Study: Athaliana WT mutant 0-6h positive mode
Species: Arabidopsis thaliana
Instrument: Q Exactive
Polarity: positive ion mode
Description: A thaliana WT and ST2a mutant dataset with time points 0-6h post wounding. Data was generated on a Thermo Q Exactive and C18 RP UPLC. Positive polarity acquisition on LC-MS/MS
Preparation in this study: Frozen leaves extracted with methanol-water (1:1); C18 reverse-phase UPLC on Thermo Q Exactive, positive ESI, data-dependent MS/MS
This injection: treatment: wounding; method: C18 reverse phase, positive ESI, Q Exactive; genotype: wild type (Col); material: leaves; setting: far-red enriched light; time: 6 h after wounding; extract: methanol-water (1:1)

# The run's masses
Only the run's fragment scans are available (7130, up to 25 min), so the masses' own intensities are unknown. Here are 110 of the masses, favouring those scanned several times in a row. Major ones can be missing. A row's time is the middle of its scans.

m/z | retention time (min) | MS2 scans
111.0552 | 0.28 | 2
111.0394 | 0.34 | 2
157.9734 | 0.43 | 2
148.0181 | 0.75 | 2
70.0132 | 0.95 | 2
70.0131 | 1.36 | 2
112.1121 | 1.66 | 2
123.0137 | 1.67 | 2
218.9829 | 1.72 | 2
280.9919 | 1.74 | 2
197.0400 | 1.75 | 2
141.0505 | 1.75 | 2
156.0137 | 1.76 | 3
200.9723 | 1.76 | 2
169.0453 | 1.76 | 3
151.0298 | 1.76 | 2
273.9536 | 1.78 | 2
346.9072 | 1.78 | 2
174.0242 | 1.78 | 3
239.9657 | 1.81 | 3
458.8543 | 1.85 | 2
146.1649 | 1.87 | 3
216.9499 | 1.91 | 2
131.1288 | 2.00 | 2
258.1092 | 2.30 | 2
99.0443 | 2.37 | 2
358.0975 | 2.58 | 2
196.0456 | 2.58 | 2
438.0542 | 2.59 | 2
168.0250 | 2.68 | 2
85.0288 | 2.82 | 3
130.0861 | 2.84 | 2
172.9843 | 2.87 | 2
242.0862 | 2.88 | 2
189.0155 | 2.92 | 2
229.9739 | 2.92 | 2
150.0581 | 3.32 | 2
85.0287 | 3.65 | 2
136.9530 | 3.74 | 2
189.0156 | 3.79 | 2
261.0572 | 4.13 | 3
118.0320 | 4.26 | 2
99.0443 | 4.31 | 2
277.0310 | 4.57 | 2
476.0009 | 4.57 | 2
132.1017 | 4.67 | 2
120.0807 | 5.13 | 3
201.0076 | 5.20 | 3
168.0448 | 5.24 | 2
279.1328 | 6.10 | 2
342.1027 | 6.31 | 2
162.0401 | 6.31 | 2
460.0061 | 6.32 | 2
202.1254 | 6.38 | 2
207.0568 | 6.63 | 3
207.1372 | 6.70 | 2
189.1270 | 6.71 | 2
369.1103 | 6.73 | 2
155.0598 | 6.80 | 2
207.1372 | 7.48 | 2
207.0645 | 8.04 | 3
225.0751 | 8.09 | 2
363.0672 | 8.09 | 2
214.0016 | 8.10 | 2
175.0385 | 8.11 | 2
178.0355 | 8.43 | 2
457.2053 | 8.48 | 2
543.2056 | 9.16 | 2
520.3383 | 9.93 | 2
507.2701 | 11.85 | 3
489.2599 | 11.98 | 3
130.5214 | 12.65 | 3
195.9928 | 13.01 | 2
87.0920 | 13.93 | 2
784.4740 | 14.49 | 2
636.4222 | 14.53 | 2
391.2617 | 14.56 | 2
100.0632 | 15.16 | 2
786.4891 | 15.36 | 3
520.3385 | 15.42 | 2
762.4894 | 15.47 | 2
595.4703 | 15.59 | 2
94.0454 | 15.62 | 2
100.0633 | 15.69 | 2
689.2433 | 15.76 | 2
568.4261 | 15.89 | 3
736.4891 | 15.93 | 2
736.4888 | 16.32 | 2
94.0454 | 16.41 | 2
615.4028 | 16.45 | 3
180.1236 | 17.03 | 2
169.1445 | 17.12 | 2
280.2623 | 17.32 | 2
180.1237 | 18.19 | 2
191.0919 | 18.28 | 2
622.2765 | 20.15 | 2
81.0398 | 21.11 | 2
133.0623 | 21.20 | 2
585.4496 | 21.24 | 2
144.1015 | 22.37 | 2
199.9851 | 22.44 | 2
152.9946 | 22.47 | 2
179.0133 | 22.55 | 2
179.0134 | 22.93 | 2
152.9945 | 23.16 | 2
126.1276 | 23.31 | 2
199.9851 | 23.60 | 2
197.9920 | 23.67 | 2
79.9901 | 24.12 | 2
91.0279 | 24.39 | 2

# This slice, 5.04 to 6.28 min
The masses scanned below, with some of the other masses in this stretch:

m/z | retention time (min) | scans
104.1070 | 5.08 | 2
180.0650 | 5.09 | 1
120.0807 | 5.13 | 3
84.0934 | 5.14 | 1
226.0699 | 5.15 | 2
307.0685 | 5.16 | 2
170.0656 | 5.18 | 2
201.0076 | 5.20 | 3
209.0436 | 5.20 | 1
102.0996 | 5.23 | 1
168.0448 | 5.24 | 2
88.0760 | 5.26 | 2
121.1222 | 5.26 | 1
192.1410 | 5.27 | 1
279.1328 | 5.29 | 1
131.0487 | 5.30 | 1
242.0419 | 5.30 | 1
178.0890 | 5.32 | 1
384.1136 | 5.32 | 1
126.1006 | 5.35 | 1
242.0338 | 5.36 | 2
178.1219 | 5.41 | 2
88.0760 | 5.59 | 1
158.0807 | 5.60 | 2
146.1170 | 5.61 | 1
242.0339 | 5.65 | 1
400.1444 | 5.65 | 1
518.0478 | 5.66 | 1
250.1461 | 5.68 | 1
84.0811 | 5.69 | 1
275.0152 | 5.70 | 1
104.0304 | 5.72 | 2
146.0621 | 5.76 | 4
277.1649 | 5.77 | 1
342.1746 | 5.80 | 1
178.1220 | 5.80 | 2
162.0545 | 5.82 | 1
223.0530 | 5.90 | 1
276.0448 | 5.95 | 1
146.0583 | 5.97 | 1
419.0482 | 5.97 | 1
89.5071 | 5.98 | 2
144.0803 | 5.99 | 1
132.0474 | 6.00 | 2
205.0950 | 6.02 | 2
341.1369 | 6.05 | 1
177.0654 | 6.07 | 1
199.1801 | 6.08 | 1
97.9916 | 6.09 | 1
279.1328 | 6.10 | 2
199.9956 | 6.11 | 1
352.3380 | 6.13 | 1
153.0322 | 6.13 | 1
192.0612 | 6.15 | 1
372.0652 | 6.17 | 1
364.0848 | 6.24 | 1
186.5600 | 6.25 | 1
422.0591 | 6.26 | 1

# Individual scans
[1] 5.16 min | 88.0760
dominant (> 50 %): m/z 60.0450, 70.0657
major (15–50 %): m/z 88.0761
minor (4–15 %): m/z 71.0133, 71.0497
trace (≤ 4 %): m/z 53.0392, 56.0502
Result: Ion C4H10NO+, likely [M+H]+ of C4H9NO; structure open. Estimated probability 0.91.
Ranked candidates for C4H9NO [M+H]+:
  N-ethylacetamide, CCNC(C)=O: 41%
  3-methylazetidin-2-ol, CC1CNC1O: 6%
  1-methylazetidin-2-ol, CN1CCC1O: 6%
  2-methylazetidin-2-ol, CC1(O)CCN1: 4%
  none of these: 43%
Assigned peaks:
  88.0761 C4H10NO+ precursor
  71.0497 C4H7O+ loss of NH3
  70.0657 C4H8N+ loss of H2O
  60.0450 C2H6NO+ loss of C2H4

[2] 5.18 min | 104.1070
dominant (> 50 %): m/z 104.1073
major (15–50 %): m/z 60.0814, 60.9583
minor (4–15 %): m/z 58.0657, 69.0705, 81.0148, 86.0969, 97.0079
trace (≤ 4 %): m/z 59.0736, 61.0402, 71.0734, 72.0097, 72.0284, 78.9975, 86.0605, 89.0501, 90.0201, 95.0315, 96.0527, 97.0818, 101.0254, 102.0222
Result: Ion formula C5H14NO+; adduct and structure open. Estimated probability 0.98. Likely class: Organonitrogen compounds.
Assigned peaks:
  104.1073 C5H14NO+ precursor
  86.0969 C5H12N+ loss of H2O
  69.0705 C5H9+ loss of H2O + NH3
  60.0814 C3H10N+ loss of C2H4O
  58.0657 C3H8N+ loss of C2H6O

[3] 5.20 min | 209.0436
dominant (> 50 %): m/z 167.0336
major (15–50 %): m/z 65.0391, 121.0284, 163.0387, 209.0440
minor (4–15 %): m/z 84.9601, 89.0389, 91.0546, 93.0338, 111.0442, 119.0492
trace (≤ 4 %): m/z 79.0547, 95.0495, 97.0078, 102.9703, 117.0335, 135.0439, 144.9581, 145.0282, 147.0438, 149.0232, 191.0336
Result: Ion formula C10H9O5+; adduct and structure open. Estimated probability 0.99.
Assigned peaks:
  209.0440 C10H9O5+ precursor
  167.0336 C8H7O4+ loss of C2H2O
  163.0387 C9H7O3+ loss of CH2O2
  121.0284 C7H5O2+ loss of C3H4O3
  119.0492 C8H7O+ loss of C2H2O4
  111.0442 C6H7O2+ loss of C4H2O3
  93.0338 C6H5O+
  91.0546 C7H7+
  89.0389 C7H5+
  65.0391 C5H5+

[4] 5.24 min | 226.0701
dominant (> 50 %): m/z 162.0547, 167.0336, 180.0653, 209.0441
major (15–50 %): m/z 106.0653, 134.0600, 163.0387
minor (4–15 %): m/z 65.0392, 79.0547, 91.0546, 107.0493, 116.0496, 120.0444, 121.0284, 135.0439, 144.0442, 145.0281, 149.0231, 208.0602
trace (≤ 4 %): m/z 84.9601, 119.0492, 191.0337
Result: Level 3: related to the [M+H]+ ion of dopa, NC(Cc1ccc(O)c(O)c1)C(=O)O, with +CO (+27.9949 Da). That gives C10H11NO5 ([M+H]+). The link is tentative.
Assigned peaks:
  209.0441 C10H9O5+ loss of NH3
  191.0337 C10H7O4+ loss of H2O + NH3
  180.0653 C9H10NO3+ loss of CH2O2
  167.0336 C8H7O4+ loss of C2H5NO
  163.0387 C9H7O3+ loss of CH5NO2
  162.0547 C9H8NO2+ loss of CH2O2 + H2O
  145.0281 C9H5O2+
  135.0439 C8H7O2+ loss of C2H5NO3
  134.0600 C8H8NO+ loss of C2H4O4
  121.0284 C7H5O2+
  119.0492 C8H7O+
  107.0493 C7H7O+
  106.0653 C7H8N+
  91.0546 C7H7+
  79.0547 C6H7+
  65.0392 C5H5+

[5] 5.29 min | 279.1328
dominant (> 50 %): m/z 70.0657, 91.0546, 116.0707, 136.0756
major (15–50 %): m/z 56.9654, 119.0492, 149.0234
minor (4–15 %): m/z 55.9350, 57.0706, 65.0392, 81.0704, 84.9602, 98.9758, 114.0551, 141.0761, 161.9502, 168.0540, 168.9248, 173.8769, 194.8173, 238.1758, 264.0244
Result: [M+H]+ of C14H18N2O4. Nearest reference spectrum tyrosyl-proline, NC(Cc1ccc(O)cc1)C(=O)N1CCCC1C(=O)O; the fit is partial, so an isomer is as likely. (Carboxylic acids and derivatives).
Assigned peaks:
  136.0756 C8H10NO+
  119.0492 C8H7O+
  116.0707 C5H10NO2+
  114.0551 C5H8NO2+
  91.0546 C7H7+
  70.0657 C4H8N+

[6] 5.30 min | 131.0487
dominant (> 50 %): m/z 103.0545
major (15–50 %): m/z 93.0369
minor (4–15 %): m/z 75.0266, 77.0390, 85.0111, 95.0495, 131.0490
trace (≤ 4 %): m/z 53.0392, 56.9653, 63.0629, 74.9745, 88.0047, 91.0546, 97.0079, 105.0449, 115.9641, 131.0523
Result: Ion formula C9H7O+; adduct and structure open. Estimated probability 1.00.
Assigned peaks:
  131.0490 C9H7O+ precursor
  103.0545 C8H7+ loss of CO
  77.0390 C6H5+ loss of C3H2O

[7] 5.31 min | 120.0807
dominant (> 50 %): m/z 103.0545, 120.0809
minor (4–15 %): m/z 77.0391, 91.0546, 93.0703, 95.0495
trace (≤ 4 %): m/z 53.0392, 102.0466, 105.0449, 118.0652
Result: Ion formula C8H10N+; adduct and structure open. Estimated probability 1.00.
Assigned peaks:
  120.0809 C8H10N+ precursor
  103.0545 C8H7+ loss of NH3
  93.0703 C7H9+ loss of HCN
  91.0546 C7H7+ loss of CH3N
  77.0391 C6H5+ loss of C2H5N

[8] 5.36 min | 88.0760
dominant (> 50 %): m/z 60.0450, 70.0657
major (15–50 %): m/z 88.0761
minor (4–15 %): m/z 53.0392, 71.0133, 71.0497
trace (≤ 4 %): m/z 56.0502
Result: Ion C4H10NO+, likely [M+H]+ of C4H9NO; structure open. Estimated probability 0.91.
Ranked candidates for C4H9NO [M+H]+:
  N-ethylacetamide, CCNC(C)=O: 41%
  3-methylazetidin-2-ol, CC1CNC1O: 6%
  1-methylazetidin-2-ol, CN1CCC1O: 6%
  2-methylazetidin-2-ol, CC1(O)CCN1: 4%
  none of these: 43%
Assigned peaks:
  88.0761 C4H10NO+ precursor
  71.0497 C4H7O+ loss of NH3
  70.0657 C4H8N+ loss of H2O
  60.0450 C2H6NO+ loss of C2H4
  53.0392 C4H5+ loss of H2O + NH3

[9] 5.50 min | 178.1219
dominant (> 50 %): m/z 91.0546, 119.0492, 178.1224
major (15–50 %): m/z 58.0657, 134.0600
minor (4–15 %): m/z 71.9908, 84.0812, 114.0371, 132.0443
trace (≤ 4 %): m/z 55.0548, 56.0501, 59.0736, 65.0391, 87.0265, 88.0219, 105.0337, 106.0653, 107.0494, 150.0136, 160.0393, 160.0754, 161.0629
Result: Ion formula C11H16NO+; adduct and structure open. Estimated probability 1.00.
Ranked candidates for C11H16NO [M]+:
  trimethyl-(2-oxo-1-phenylethyl)azanium, C[N+](C)(C)C(C=O)c1ccccc1: 9%
  (4-formylphenyl)methyl-trimethylazanium, C[N+](C)(C)Cc1ccc(C=O)cc1: 9%
  trimethyl(phenacyl)azanium, C[N+](C)(C)CC(=O)c1ccccc1: 7%
  none of these: 75%
Assigned peaks:
  178.1224 C11H16NO+ precursor
  134.0600 C8H8NO+ loss of C3H8
  119.0492 C8H7O+ loss of C3H9N
  91.0546 C7H7+ loss of C4H9NO
  84.0812 C5H10N+ loss of C6H6O
  58.0657 C3H8N+

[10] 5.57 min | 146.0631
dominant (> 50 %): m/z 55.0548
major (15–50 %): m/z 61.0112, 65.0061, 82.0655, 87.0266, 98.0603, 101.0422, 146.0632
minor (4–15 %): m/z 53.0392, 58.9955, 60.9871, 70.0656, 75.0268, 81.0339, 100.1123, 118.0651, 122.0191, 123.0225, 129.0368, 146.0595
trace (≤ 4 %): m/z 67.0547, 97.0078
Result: Ion formula C6H12NOS+; adduct and structure open. Estimated probability 1.00. Likely class: Sulfoxides.
Assigned peaks:
  146.0632 C6H12NOS+ precursor
  129.0368 C6H9OS+ loss of NH3
  101.0422 C5H9S+ loss of CH3NO
  98.0603 C5H8NO+ loss of CH4S
  87.0266 C4H7S+ loss of C2H5NO
  82.0655 C5H8N+ loss of CH4OS
  81.0339 C5H5O+
  75.0268 C3H7S+ loss of C3H5NO
  70.0656 C4H8N+ loss of C2H4OS
  65.0061 CH5OS+ loss of C5H7N
  61.0112 C2H5S+ loss of C4H7NO
  58.9955 C2H3S+ loss of C4H9NO
  55.0548 C4H7+ loss of C2H5NOS
  53.0392 C4H5+ loss of C2H7NOS

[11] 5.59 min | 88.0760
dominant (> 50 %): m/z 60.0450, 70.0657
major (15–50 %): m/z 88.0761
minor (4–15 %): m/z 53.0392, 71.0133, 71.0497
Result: Ion C4H10NO+, likely [M+H]+ of C4H9NO; structure open. Estimated probability 0.91.
Ranked candidates for C4H9NO [M+H]+:
  N-ethylacetamide, CCNC(C)=O: 41%
  3-methylazetidin-2-ol, CC1CNC1O: 6%
  1-methylazetidin-2-ol, CN1CCC1O: 6%
  2-methylazetidin-2-ol, CC1(O)CCN1: 4%
  none of these: 43%
Assigned peaks:
  88.0761 C4H10NO+ precursor
  71.0497 C4H7O+ loss of NH3
  70.0657 C4H8N+ loss of H2O
  60.0450 C2H6NO+ loss of C2H4
  53.0392 C4H5+ loss of H2O + NH3

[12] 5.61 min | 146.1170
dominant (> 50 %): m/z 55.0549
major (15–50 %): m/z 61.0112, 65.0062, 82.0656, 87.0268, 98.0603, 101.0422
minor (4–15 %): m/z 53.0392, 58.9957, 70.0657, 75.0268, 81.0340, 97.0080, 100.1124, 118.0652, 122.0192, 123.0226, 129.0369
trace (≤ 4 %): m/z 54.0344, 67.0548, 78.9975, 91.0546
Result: Ion formula C7H16NO2+; adduct and structure open. Estimated probability 1.00.
Assigned peaks:
  100.1124 C6H14N+ loss of CH2O2
  98.0603 C5H8NO+
  82.0656 C5H8N+
  70.0657 C4H8N+ loss of C3H8O2
  55.0549 C4H7+ loss of C3H9NO2
  53.0392 C4H5+

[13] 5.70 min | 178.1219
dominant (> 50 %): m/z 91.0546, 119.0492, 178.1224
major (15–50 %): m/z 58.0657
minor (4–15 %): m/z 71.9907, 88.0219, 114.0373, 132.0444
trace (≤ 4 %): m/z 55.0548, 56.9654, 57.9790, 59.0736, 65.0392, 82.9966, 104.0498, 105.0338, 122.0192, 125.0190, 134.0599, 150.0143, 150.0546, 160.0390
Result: Ion formula C11H16NO+; adduct and structure open. Estimated probability 1.00.
Ranked candidates for C11H16NO [M]+:
  trimethyl-(2-oxo-1-phenylethyl)azanium, C[N+](C)(C)C(C=O)c1ccccc1: 9%
  (4-formylphenyl)methyl-trimethylazanium, C[N+](C)(C)Cc1ccc(C=O)cc1: 9%
  trimethyl(phenacyl)azanium, C[N+](C)(C)CC(=O)c1ccccc1: 7%
  none of these: 75%
Assigned peaks:
  178.1224 C11H16NO+ precursor
  119.0492 C8H7O+ loss of C3H9N
  91.0546 C7H7+ loss of C4H9NO
  58.0657 C3H8N+

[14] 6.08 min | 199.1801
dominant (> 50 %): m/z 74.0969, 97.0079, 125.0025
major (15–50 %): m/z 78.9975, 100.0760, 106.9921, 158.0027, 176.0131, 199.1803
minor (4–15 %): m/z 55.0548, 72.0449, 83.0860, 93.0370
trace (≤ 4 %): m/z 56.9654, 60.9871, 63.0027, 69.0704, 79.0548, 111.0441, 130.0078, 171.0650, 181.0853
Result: Ion C11H23N2O+, likely [M+H]+ of C11H22N2O; structure open. Some main peaks are unassigned, so the spectrum may be mixed.

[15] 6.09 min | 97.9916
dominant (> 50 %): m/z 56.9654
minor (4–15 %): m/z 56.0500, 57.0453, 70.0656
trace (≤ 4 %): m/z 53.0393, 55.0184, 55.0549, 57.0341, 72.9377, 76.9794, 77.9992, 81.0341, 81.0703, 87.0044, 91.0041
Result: Unassigned.

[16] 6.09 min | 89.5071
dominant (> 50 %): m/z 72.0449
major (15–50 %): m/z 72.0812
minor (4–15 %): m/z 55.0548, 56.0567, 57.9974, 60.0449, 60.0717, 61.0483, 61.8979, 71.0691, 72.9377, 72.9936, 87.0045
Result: Unknown.

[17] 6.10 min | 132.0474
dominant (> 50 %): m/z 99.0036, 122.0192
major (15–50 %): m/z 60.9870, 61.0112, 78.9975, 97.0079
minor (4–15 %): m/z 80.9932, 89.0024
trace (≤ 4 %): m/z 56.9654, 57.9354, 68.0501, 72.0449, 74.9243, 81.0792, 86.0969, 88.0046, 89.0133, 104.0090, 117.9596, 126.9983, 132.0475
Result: Best ion formula, uncertain: C5H10NOS+. Some main peaks are unassigned, so the spectrum may be mixed.

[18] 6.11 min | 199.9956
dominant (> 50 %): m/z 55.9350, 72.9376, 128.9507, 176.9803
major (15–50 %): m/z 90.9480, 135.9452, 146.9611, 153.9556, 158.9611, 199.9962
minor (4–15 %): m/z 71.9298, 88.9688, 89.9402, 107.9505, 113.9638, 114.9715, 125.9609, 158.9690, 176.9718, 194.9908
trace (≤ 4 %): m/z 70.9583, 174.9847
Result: Likely inorganic or metal-containing ion. Estimated probability 0.80.

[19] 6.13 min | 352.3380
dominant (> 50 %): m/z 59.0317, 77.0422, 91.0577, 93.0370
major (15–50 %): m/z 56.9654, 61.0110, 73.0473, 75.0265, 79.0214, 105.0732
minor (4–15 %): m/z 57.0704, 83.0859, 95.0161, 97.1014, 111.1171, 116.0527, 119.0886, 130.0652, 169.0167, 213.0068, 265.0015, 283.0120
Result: By mass alone: 130.0652 C9H8N+, 111.1171 C8H15+, 97.1014 C7H13+, 83.0859 C6H11+, 57.0704 C4H9+.

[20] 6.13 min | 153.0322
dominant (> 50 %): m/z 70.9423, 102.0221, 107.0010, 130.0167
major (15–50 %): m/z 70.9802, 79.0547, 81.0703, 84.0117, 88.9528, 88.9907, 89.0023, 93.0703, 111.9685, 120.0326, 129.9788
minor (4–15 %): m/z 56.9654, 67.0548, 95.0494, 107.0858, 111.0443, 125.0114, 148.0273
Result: Not annotated.

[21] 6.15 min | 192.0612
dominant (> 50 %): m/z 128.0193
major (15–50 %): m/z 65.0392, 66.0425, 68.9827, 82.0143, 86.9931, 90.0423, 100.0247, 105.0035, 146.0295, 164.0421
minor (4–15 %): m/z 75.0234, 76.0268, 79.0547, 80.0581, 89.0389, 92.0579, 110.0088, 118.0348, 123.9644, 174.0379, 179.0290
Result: By mass alone: 89.0389 C7H5+, 79.0547 C6H7+, 65.0392 C5H5+.

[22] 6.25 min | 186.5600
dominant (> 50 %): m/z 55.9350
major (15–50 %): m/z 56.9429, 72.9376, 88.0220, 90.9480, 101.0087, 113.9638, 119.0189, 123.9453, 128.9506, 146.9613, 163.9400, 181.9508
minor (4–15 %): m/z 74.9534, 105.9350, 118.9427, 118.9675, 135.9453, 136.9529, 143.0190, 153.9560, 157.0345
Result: Likely inorganic or metal-containing ion. Estimated probability 0.65.

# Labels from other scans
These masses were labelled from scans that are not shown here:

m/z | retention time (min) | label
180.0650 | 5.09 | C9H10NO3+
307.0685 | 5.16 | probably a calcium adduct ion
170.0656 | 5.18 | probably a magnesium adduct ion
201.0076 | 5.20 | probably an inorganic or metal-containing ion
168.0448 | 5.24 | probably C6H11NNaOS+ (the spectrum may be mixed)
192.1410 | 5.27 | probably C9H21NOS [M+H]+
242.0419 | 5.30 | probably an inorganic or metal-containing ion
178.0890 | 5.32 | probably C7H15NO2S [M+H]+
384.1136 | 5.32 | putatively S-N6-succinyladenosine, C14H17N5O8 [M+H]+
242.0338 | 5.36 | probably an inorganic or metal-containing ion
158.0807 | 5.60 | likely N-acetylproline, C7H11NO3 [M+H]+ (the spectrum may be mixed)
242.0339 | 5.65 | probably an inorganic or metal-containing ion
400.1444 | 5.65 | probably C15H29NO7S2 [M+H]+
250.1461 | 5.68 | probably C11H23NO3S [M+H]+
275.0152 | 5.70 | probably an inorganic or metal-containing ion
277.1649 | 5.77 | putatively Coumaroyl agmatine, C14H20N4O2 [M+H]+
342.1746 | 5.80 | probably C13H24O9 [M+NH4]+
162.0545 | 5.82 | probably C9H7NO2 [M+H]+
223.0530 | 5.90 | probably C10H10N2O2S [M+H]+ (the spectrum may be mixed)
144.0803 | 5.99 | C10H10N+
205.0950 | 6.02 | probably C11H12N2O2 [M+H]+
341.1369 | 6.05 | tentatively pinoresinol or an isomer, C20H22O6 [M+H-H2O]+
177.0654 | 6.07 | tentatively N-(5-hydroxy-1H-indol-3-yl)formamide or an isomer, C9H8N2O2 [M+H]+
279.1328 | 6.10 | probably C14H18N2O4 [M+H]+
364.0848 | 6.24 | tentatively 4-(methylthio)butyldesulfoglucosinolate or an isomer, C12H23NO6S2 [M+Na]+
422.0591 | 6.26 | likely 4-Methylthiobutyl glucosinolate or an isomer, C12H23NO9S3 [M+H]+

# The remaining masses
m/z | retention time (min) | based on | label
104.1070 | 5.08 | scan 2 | C5H14NO+
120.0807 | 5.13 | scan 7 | C8H10N+
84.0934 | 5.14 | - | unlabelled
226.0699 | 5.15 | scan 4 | probably C10H11NO5 [M+H]+
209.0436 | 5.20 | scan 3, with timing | probably [M+H-NH3]+ of the molecule that gives 226.0699 (C10H11NO5)
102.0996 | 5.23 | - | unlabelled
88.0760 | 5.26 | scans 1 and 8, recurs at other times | probably C4H9NO [M+H]+ (perhaps background, or a peak's tail)
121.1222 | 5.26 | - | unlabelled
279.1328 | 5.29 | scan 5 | tentatively tyrosyl-proline or an isomer, C14H18N2O4 [M+H]+
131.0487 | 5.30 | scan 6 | C9H7O+
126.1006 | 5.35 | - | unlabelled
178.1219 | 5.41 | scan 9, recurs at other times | C11H16NO+ (perhaps background, or a peak's tail)
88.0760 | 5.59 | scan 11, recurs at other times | probably C4H9NO [M+H]+ (perhaps background, or a peak's tail)
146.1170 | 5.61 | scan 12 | C7H16NO2+
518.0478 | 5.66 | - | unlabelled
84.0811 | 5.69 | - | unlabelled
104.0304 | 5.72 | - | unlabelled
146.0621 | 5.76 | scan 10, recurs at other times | C6H12NOS+ (perhaps background, or a peak's tail)
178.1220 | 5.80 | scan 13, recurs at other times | C11H16NO+ (perhaps background, or a peak's tail)
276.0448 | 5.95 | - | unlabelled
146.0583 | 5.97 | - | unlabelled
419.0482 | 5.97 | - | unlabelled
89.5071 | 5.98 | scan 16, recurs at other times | unlabelled (perhaps background, or a peak's tail)
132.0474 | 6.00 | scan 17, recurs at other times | tentatively C5H10NOS+ (the spectrum may be mixed) (perhaps background, or a peak's tail)
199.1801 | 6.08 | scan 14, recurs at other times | probably C11H22N2O [M+H]+ (the spectrum may be mixed) (perhaps background, or a peak's tail)
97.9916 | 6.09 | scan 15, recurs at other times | unlabelled (perhaps background, or a peak's tail)
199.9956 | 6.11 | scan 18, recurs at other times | probably an inorganic or metal-containing ion (perhaps background, or a peak's tail)
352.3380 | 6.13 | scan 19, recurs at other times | unlabelled (perhaps background, or a peak's tail)
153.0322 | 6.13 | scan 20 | unlabelled
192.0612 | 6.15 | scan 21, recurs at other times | unlabelled (perhaps background, or a peak's tail)
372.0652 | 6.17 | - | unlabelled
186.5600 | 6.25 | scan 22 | probably an inorganic or metal-containing ion

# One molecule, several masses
- At 5.15 min, 2 masses probably come from one molecule, C10H11NO5: 226.0699 [M+H]+ and 209.0436 [M+H-NH3]+.